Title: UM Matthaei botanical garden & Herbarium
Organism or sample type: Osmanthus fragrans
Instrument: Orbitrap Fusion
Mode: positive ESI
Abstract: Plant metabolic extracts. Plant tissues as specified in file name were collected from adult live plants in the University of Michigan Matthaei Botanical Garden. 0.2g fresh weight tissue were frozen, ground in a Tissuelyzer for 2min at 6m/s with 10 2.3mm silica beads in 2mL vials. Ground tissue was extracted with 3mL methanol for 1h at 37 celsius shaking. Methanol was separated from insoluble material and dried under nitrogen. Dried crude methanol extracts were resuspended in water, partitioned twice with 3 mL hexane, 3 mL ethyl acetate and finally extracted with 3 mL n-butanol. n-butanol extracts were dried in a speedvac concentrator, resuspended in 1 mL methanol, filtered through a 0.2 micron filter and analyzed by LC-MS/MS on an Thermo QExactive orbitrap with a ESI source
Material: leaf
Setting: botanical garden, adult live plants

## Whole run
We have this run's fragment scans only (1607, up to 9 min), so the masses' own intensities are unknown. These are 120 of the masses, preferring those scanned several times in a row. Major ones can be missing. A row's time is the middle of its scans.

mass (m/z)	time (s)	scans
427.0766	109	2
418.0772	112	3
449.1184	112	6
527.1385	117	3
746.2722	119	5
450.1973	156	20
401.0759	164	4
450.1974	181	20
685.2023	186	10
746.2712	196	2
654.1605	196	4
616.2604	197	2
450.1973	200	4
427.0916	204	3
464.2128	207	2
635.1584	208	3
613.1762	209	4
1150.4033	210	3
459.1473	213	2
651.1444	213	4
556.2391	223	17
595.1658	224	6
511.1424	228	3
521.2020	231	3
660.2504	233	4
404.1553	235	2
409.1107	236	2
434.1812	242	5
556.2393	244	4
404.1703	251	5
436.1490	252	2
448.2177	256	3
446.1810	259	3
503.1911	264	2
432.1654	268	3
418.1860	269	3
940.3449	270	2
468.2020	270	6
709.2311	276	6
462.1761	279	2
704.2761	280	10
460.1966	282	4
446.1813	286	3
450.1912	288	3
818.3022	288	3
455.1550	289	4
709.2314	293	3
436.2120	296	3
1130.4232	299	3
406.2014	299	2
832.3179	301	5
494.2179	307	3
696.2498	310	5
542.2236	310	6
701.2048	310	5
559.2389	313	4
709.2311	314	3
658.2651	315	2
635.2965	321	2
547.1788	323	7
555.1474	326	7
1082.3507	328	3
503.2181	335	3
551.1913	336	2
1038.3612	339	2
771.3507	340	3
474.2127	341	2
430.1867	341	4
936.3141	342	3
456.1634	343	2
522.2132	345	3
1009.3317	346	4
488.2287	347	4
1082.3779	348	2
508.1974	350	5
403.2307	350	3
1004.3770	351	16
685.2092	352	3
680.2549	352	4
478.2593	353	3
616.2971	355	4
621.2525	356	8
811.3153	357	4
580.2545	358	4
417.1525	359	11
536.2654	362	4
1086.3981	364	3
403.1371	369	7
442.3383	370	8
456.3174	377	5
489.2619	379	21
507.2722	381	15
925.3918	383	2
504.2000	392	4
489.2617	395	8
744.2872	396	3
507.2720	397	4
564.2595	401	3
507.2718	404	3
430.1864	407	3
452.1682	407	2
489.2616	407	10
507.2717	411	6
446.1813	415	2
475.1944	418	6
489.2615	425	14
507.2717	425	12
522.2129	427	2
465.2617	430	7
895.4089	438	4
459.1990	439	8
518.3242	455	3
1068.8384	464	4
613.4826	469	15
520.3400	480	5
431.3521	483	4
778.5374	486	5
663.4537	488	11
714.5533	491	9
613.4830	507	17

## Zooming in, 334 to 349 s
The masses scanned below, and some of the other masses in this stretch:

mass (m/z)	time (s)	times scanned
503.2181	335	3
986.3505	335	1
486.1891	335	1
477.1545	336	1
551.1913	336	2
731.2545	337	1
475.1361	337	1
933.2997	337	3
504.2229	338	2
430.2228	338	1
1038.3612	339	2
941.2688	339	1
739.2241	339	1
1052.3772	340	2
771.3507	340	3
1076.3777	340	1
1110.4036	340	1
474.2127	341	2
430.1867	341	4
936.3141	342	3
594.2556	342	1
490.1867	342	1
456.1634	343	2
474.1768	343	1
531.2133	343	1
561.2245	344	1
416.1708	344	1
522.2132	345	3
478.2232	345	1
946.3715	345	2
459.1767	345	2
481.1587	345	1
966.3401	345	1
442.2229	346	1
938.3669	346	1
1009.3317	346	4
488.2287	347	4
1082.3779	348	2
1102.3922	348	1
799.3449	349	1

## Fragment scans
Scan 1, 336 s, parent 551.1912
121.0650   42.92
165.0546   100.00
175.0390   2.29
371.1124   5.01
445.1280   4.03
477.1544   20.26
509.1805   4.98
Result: Tentative composition C30H31O10+. Estimated probability 0.50.
Peak assignments:
  509.1805: C28H29O9+ loss of C2H2O
  477.1544: C27H25O8+ loss of C3H6O2
  445.1280: C26H21O7+
  371.1124: C20H19O7+
  165.0546: C9H9O3+
  121.0650: C8H9O+

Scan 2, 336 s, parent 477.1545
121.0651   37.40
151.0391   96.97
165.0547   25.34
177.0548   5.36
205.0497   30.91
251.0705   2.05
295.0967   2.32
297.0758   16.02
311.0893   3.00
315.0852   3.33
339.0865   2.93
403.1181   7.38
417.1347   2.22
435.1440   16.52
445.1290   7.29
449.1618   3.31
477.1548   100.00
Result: Neutral losses: C2H2O to 435.1440. Tentative formulas, best first: C27H25O8+, score 0.86. Under C27H25O8+: fragments: 445.1290 C26H21O7+, 435.1440 C25H23O7+, 403.1181 C24H19O6+, 297.0758 C17H13O5+, 205.0497 C11H9O4+, 177.0548 C10H9O3+, 165.0547 C9H9O3+, 151.0391 C8H7O3+, 121.0651 C8H9O+. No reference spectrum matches.

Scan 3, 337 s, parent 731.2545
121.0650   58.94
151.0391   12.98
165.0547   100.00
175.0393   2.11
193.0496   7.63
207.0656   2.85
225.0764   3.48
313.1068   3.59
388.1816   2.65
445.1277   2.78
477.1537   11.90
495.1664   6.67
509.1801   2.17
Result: Tentative composition C36H43O16+. Estimated probability 0.69.
Peak assignments:
  495.1664: C27H27O9+
  477.1537: C27H25O8+
  193.0496: C10H9O4+
  165.0547: C9H9O3+
  151.0391: C8H7O3+
  121.0650: C8H9O+

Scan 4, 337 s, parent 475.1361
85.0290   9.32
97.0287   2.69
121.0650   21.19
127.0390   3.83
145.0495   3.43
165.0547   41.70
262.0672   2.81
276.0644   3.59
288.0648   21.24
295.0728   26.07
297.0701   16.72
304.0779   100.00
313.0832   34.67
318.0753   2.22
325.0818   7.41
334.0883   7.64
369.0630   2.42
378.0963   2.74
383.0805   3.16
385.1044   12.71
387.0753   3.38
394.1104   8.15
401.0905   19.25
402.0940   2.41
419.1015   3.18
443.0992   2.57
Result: Neutral losses: C6H10O5 to 313.0832, C6H12O6 to 295.0728. By mass alone: 121.0650 C8H9O+, 85.0290 C4H5O2+. Formula: undetermined. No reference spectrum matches.

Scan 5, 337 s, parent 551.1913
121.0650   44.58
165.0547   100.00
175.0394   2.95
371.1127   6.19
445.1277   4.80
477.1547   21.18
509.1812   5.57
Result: Tentative composition C30H31O10+. Estimated probability 0.50.
Peak assignments:
  509.1812: C28H29O9+ loss of C2H2O
  477.1547: C27H25O8+ loss of C3H6O2
  445.1277: C26H21O7+
  371.1127: C20H19O7+
  165.0547: C9H9O3+
  121.0650: C8H9O+

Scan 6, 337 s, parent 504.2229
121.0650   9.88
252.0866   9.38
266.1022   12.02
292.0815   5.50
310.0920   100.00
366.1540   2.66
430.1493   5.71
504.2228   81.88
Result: Precursor ion composition C26H34NO9+; no structure assigned.
Peak assignments:
  504.2228: C26H34NO9+ precursor
  430.1493: C22H24NO8+ loss of C4H10O
  310.0920: C14H16NO7+
  292.0815: C14H14NO6+
  266.1022: C13H16NO5+
  252.0866: C12H14NO5+
  121.0650: C8H9O+

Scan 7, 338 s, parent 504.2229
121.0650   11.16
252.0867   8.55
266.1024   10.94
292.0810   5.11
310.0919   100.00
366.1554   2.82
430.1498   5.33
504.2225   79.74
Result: Tentative composition C26H34NO9+. Another ion of the same compound would help confirm this. Estimated probability 0.59.
Peak assignments:
  504.2225: C26H34NO9+ precursor
  430.1498: C22H24NO8+ loss of C4H10O
  310.0919: C14H16NO7+
  292.0810: C14H14NO6+
  266.1024: C13H16NO5+
  252.0867: C12H14NO5+
  121.0650: C8H9O+

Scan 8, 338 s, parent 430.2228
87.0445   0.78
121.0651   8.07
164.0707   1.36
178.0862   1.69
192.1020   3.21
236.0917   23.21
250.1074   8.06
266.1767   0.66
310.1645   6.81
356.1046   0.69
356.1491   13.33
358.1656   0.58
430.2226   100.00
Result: Tentative composition C24H32NO6+. Estimated probability 0.54.
Peak assignments:
  430.2226: C24H32NO6+ precursor
  356.1491: C20H22NO5+ loss of C4H10O
  310.1645: C16H24NO5+
  250.1074: C13H16NO4+
  236.0917: C12H14NO4+
  192.1020: C11H14NO2+
  178.0862: C10H12NO2+
  164.0707: C9H10NO2+
  121.0651: C8H9O+

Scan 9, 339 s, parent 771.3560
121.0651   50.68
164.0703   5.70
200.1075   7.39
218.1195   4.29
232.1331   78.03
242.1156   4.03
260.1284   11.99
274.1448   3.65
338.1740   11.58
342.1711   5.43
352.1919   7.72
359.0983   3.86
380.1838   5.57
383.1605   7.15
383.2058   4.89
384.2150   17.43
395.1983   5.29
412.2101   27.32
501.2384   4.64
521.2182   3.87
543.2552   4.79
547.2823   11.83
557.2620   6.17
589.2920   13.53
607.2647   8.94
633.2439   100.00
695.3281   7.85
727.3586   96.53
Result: Tentative composition C36H60KO15+. Another ion of the same compound would help confirm this.

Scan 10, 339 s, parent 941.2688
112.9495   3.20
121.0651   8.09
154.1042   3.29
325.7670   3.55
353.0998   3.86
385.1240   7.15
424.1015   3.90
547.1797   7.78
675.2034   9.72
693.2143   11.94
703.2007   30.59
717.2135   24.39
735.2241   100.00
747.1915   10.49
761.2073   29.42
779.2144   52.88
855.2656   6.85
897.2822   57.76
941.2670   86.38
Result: Tentative composition C43H50NaO22+. Estimated probability 0.74.
Peak assignments:
  941.2670: C43H50NaO22+ precursor
  897.2822: C42H50NaO20+ loss of CO2
  779.2144: C37H40NaO17+
  761.2073: C37H38NaO16+
  747.1915: C36H36NaO16+
  735.2241: C36H40NaO15+
  717.2135: C36H38NaO14+
  693.2143: C34H38NaO14+
  675.2034: C34H36NaO13+
  121.0651: C8H9O+

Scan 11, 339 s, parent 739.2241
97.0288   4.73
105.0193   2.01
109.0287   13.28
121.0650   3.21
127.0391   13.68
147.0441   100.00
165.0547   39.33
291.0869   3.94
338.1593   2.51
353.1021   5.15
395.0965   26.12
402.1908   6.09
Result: Tentative composition C37H39O16+. Estimated probability 0.65.
Peak assignments:
  395.0965: C18H19O10+
  353.1021: C20H17O6+
  165.0547: C9H9O3+
  147.0441: C9H7O2+
  127.0391: C6H7O3+
  109.0287: C6H5O2+
  97.0288: C5H5O2+

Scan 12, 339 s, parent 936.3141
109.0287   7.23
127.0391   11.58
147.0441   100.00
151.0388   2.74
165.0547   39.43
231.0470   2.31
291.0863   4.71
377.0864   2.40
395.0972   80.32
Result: Ion C43H54NO22+, likely [M+NH4]+ of C43H50O22; structure open. Estimated probability 0.88.
Peak assignments:
  395.0972: C18H19O10+
  291.0863: C15H15O6+
  165.0547: C9H9O3+
  147.0441: C9H7O2+
  127.0391: C6H7O3+
  109.0287: C6H5O2+

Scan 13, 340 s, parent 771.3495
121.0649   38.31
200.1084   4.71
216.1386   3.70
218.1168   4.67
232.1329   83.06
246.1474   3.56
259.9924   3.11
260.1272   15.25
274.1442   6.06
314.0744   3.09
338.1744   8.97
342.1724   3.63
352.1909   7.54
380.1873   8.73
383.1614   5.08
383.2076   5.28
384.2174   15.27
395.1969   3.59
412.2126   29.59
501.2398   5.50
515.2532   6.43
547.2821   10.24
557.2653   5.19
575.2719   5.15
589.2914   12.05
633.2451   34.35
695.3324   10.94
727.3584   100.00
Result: Neutral losses: CO2 to 727.3584. By mass alone: 121.0649 C8H9O+. Formula: undetermined. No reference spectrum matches.

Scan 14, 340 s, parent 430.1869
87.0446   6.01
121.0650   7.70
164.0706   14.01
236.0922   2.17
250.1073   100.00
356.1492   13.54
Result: Tentative composition C23H28NO7+. Estimated probability 0.76. Likely class: Benzene and substituted derivatives.
Peak assignments:
  356.1492: C20H22NO5+ loss of C3H6O2
  250.1073: C13H16NO4+
  164.0706: C9H10NO2+
  121.0650: C8H9O+
  87.0446: C4H7O2+

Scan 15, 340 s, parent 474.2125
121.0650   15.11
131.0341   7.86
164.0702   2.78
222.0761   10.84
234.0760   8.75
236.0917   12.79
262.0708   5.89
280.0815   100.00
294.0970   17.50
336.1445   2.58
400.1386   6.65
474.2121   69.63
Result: Tentative composition C25H32NO8+. Estimated probability 0.61.
Peak assignments:
  474.2121: C25H32NO8+ precursor
  400.1386: C21H22NO7+ loss of C4H10O
  294.0970: C14H16NO6+
  280.0815: C13H14NO6+
  262.0708: C13H12NO5+
  236.0917: C12H14NO4+
  234.0760: C12H12NO4+
  222.0761: C11H12NO4+
  131.0341: C5H7O4+
  121.0650: C8H9O+

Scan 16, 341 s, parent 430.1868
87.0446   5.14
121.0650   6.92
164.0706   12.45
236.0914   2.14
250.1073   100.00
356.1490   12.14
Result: Tentative composition C23H28NO7+. Estimated probability 0.76. Likely class: Benzene and substituted derivatives.
Peak assignments:
  356.1490: C20H22NO5+ loss of C3H6O2
  250.1073: C13H16NO4+
  164.0706: C9H10NO2+
  121.0650: C8H9O+
  87.0446: C4H7O2+

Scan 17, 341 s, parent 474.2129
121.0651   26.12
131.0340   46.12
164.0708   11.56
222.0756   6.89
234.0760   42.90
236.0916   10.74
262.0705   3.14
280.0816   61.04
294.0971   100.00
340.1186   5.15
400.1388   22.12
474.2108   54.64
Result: Tentative composition C25H32NO8+. Estimated probability 0.61.
Peak assignments:
  474.2108: C25H32NO8+ precursor
  400.1388: C21H22NO7+ loss of C4H10O
  340.1186: C19H18NO5+
  294.0971: C14H16NO6+
  280.0816: C13H14NO6+
  236.0916: C12H14NO4+
  234.0760: C12H12NO4+
  222.0756: C11H12NO4+
  164.0708: C9H10NO2+
  131.0340: C5H7O4+
  121.0651: C8H9O+

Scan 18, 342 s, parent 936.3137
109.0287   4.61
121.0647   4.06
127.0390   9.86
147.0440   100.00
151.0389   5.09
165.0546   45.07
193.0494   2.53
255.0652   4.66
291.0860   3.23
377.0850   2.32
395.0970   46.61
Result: Ion C43H54NO22+, likely [M+NH4]+ of C43H50O22; structure open. Estimated probability 0.88.
Peak assignments:
  395.0970: C18H19O10+
  255.0652: C15H11O4+
  165.0546: C9H9O3+
  151.0389: C8H7O3+
  147.0440: C9H7O2+
  127.0390: C6H7O3+
  121.0647: C8H9O+
  109.0287: C6H5O2+

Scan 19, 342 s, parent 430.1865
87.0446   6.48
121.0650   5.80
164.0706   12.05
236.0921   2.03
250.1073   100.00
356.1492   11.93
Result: Tentative composition C23H28NO7+. Estimated probability 0.76. Likely class: Benzene and substituted derivatives.
Peak assignments:
  356.1492: C20H22NO5+ loss of C3H6O2
  250.1073: C13H16NO4+
  164.0706: C9H10NO2+
  121.0650: C8H9O+
  87.0446: C4H7O2+

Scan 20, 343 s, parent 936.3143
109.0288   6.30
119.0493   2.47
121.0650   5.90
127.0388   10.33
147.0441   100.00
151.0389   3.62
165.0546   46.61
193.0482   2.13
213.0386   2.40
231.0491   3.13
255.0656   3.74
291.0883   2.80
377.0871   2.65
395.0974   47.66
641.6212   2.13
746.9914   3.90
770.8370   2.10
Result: Ion C43H54NO22+, likely [M+NH4]+ of C43H50O22; structure open. Estimated probability 0.88.
Peak assignments:
  395.0974: C18H19O10+
  165.0546: C9H9O3+
  147.0441: C9H7O2+
  127.0388: C6H7O3+
  121.0650: C8H9O+
  109.0288: C6H5O2+

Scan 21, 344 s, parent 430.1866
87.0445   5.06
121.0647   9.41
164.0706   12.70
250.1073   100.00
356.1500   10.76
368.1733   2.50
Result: Tentative composition C23H28NO7+. Estimated probability 0.76. Likely class: Benzene and substituted derivatives.
Peak assignments:
  356.1500: C20H22NO5+ loss of C3H6O2
  250.1073: C13H16NO4+
  164.0706: C9H10NO2+
  121.0647: C8H9O+
  87.0445: C4H7O2+

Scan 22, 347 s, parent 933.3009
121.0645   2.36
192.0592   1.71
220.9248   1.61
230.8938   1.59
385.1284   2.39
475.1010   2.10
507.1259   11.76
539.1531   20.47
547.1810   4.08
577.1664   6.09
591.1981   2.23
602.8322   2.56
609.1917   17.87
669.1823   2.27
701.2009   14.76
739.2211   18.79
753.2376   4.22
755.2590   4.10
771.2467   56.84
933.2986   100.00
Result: Tentative composition C44H53O22+. This scan alone may not settle the call.

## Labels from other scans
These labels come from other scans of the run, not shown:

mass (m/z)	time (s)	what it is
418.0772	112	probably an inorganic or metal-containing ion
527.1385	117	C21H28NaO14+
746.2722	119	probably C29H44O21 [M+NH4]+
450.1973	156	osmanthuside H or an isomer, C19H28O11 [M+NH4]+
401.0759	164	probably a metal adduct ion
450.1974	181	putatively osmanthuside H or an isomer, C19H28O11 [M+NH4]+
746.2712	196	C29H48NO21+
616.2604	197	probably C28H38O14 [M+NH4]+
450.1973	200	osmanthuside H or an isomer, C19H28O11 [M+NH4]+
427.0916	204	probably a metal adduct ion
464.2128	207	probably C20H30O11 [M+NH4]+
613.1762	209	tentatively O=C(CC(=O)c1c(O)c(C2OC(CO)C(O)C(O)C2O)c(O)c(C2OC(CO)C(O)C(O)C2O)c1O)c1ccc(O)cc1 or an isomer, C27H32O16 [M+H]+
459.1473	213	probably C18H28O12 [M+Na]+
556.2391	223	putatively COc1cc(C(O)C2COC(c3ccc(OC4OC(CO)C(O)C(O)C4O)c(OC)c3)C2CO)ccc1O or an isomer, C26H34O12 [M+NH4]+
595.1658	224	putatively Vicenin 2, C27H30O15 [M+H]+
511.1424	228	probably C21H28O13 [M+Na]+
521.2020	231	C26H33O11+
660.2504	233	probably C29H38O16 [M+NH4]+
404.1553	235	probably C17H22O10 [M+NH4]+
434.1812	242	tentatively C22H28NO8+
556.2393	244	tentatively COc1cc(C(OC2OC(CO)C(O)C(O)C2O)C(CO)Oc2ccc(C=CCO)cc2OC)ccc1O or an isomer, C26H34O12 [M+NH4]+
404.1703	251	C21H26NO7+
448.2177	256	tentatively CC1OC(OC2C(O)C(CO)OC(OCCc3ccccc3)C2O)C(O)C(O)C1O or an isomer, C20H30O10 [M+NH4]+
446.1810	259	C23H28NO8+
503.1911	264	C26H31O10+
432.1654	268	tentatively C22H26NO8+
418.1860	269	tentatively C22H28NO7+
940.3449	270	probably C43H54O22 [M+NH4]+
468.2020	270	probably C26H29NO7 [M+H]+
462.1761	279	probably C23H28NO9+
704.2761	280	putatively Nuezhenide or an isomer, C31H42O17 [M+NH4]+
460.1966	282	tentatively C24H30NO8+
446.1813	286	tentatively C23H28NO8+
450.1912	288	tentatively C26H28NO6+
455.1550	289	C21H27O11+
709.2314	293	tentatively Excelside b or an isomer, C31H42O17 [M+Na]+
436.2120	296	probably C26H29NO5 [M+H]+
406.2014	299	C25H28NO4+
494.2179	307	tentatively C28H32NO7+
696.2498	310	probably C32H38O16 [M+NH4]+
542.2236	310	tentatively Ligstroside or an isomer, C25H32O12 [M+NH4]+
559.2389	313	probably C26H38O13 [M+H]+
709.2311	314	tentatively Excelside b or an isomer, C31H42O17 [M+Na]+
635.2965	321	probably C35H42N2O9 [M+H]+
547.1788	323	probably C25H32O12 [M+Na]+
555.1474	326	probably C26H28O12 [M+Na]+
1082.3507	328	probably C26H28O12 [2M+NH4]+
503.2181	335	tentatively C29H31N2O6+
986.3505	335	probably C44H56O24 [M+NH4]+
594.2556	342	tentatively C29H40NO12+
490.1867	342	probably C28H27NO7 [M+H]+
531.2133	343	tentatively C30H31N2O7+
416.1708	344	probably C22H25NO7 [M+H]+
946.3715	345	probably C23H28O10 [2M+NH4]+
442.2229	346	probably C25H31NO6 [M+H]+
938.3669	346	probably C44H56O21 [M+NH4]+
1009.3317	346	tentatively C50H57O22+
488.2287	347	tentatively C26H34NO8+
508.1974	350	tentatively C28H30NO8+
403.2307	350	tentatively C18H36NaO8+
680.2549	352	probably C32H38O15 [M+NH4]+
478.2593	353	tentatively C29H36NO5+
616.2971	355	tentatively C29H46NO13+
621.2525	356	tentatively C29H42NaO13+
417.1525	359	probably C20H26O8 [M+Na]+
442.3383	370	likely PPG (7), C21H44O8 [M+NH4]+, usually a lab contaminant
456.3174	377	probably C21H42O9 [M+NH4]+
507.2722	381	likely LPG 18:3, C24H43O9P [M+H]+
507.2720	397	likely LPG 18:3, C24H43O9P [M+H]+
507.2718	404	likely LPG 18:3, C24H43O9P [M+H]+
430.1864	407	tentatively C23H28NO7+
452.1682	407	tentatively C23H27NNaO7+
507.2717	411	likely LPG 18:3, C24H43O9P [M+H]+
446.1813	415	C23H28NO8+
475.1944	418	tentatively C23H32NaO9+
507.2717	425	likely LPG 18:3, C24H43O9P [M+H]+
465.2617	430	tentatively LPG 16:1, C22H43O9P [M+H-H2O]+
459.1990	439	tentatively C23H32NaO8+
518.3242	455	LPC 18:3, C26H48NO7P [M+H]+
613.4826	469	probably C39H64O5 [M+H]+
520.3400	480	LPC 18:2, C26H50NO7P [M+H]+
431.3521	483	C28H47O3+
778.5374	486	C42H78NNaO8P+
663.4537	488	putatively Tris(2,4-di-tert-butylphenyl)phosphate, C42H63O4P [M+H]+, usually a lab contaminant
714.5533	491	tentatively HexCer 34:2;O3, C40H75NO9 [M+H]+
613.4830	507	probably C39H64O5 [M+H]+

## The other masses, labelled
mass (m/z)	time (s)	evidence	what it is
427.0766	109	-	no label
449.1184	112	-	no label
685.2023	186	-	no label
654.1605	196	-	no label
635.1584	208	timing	probably [M+Na]+ of the molecule that gives 613.1762 (C27H32O16)
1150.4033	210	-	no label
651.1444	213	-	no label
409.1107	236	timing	probably [M+Na]+ of the molecule that gives 404.1553 (C17H22O10)
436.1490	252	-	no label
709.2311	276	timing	probably [M+Na]+ of the molecule that gives 704.2761 (putatively Nuezhenide or an isomer)
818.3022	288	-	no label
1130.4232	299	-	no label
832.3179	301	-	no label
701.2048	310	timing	probably [M+Na]+ of the molecule that gives 696.2498 (C32H38O16)
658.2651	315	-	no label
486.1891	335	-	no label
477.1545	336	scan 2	no label
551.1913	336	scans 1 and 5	tentatively C30H31O10+
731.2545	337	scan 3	tentatively C36H43O16+
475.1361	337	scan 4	no label
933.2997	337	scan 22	tentatively C44H53O22+
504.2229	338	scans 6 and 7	C26H34NO9+
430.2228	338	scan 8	tentatively C24H32NO6+
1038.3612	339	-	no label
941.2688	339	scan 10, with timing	probably [M+Na]+ of the molecule that gives 936.3141 (C43H50O22)
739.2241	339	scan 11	tentatively C37H39O16+
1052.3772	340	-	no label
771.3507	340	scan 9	tentatively C36H60KO15+
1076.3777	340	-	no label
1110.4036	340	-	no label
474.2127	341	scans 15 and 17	tentatively C25H32NO8+
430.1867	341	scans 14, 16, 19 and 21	tentatively C23H28NO7+
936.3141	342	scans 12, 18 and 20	probably C43H50O22 [M+NH4]+
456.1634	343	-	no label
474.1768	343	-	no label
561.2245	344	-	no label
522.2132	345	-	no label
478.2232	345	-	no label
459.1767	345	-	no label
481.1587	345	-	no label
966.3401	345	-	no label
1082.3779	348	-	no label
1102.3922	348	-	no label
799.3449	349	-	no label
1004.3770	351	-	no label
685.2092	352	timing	probably [M+Na]+ of the molecule that gives 680.2549 (C32H38O15)
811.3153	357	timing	probably [2M+Na]+ of the molecule that gives 417.1525 (C20H26O8)
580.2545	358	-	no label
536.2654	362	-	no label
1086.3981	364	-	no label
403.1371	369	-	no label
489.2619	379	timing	probably [M+H-H2O]+ of the molecule that gives 507.2722 (likely LPG 18:3)
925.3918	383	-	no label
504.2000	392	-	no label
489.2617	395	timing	probably [M+H-H2O]+ of the molecule that gives 507.2720 (likely LPG 18:3)
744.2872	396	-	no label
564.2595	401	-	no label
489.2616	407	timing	probably [M+H-H2O]+ of the molecule that gives 507.2717 (likely LPG 18:3)
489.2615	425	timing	probably [M+H-H2O]+ of the molecule that gives 507.2717 (likely LPG 18:3)
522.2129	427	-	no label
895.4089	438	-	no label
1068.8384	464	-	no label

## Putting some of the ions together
- At 209 s, 2 masses probably come from one molecule, tentatively O=C(CC(=O)c1c(O)c(C2OC(CO)C(O)C(O)C2O)c(O)c(C2OC(CO)C(O)C(O)C2O)c1O)c1ccc(O)cc1 or an isomer (C27H32O16): 613.1762 [M+H]+ and 635.1584 [M+Na]+.
- At 235 s, 2 masses probably come from one molecule, C17H22O10: 404.1553 [M+NH4]+ and 409.1107 [M+Na]+.
- At 280 s, 2 masses probably come from one molecule, putatively Nuezhenide or an isomer (C31H42O17): 704.2761 [M+NH4]+ and 709.2311 [M+Na]+.
- At 310 s, 2 masses probably come from one molecule, C32H38O16: 696.2498 [M+NH4]+ and 701.2048 [M+Na]+.
- At 342 s, 2 masses probably come from one molecule, C43H50O22: 936.3141 [M+NH4]+ and 941.2688 [M+Na]+.
- At 352 s, 2 masses probably come from one molecule, C32H38O15: 680.2549 [M+NH4]+ and 685.2092 [M+Na]+.
- At 359 s, 2 masses probably come from one molecule, C20H26O8: 417.1525 [M+Na]+ and 811.3153 [2M+Na]+.
- At 381 s, 2 masses probably come from one molecule, likely LPG 18:3 (C24H43O9P): 507.2722 [M+H]+ and 489.2619 [M+H-H2O]+.
- At 397 s, 2 masses probably come from one molecule, likely LPG 18:3 (C24H43O9P): 507.2720 [M+H]+ and 489.2617 [M+H-H2O]+.
- At 411 s, 2 masses probably come from one molecule, likely LPG 18:3 (C24H43O9P): 507.2717 [M+H]+ and 489.2616 [M+H-H2O]+.
- At 425 s, 2 masses probably come from one molecule, likely LPG 18:3 (C24H43O9P): 507.2717 [M+H]+ and 489.2615 [M+H-H2O]+.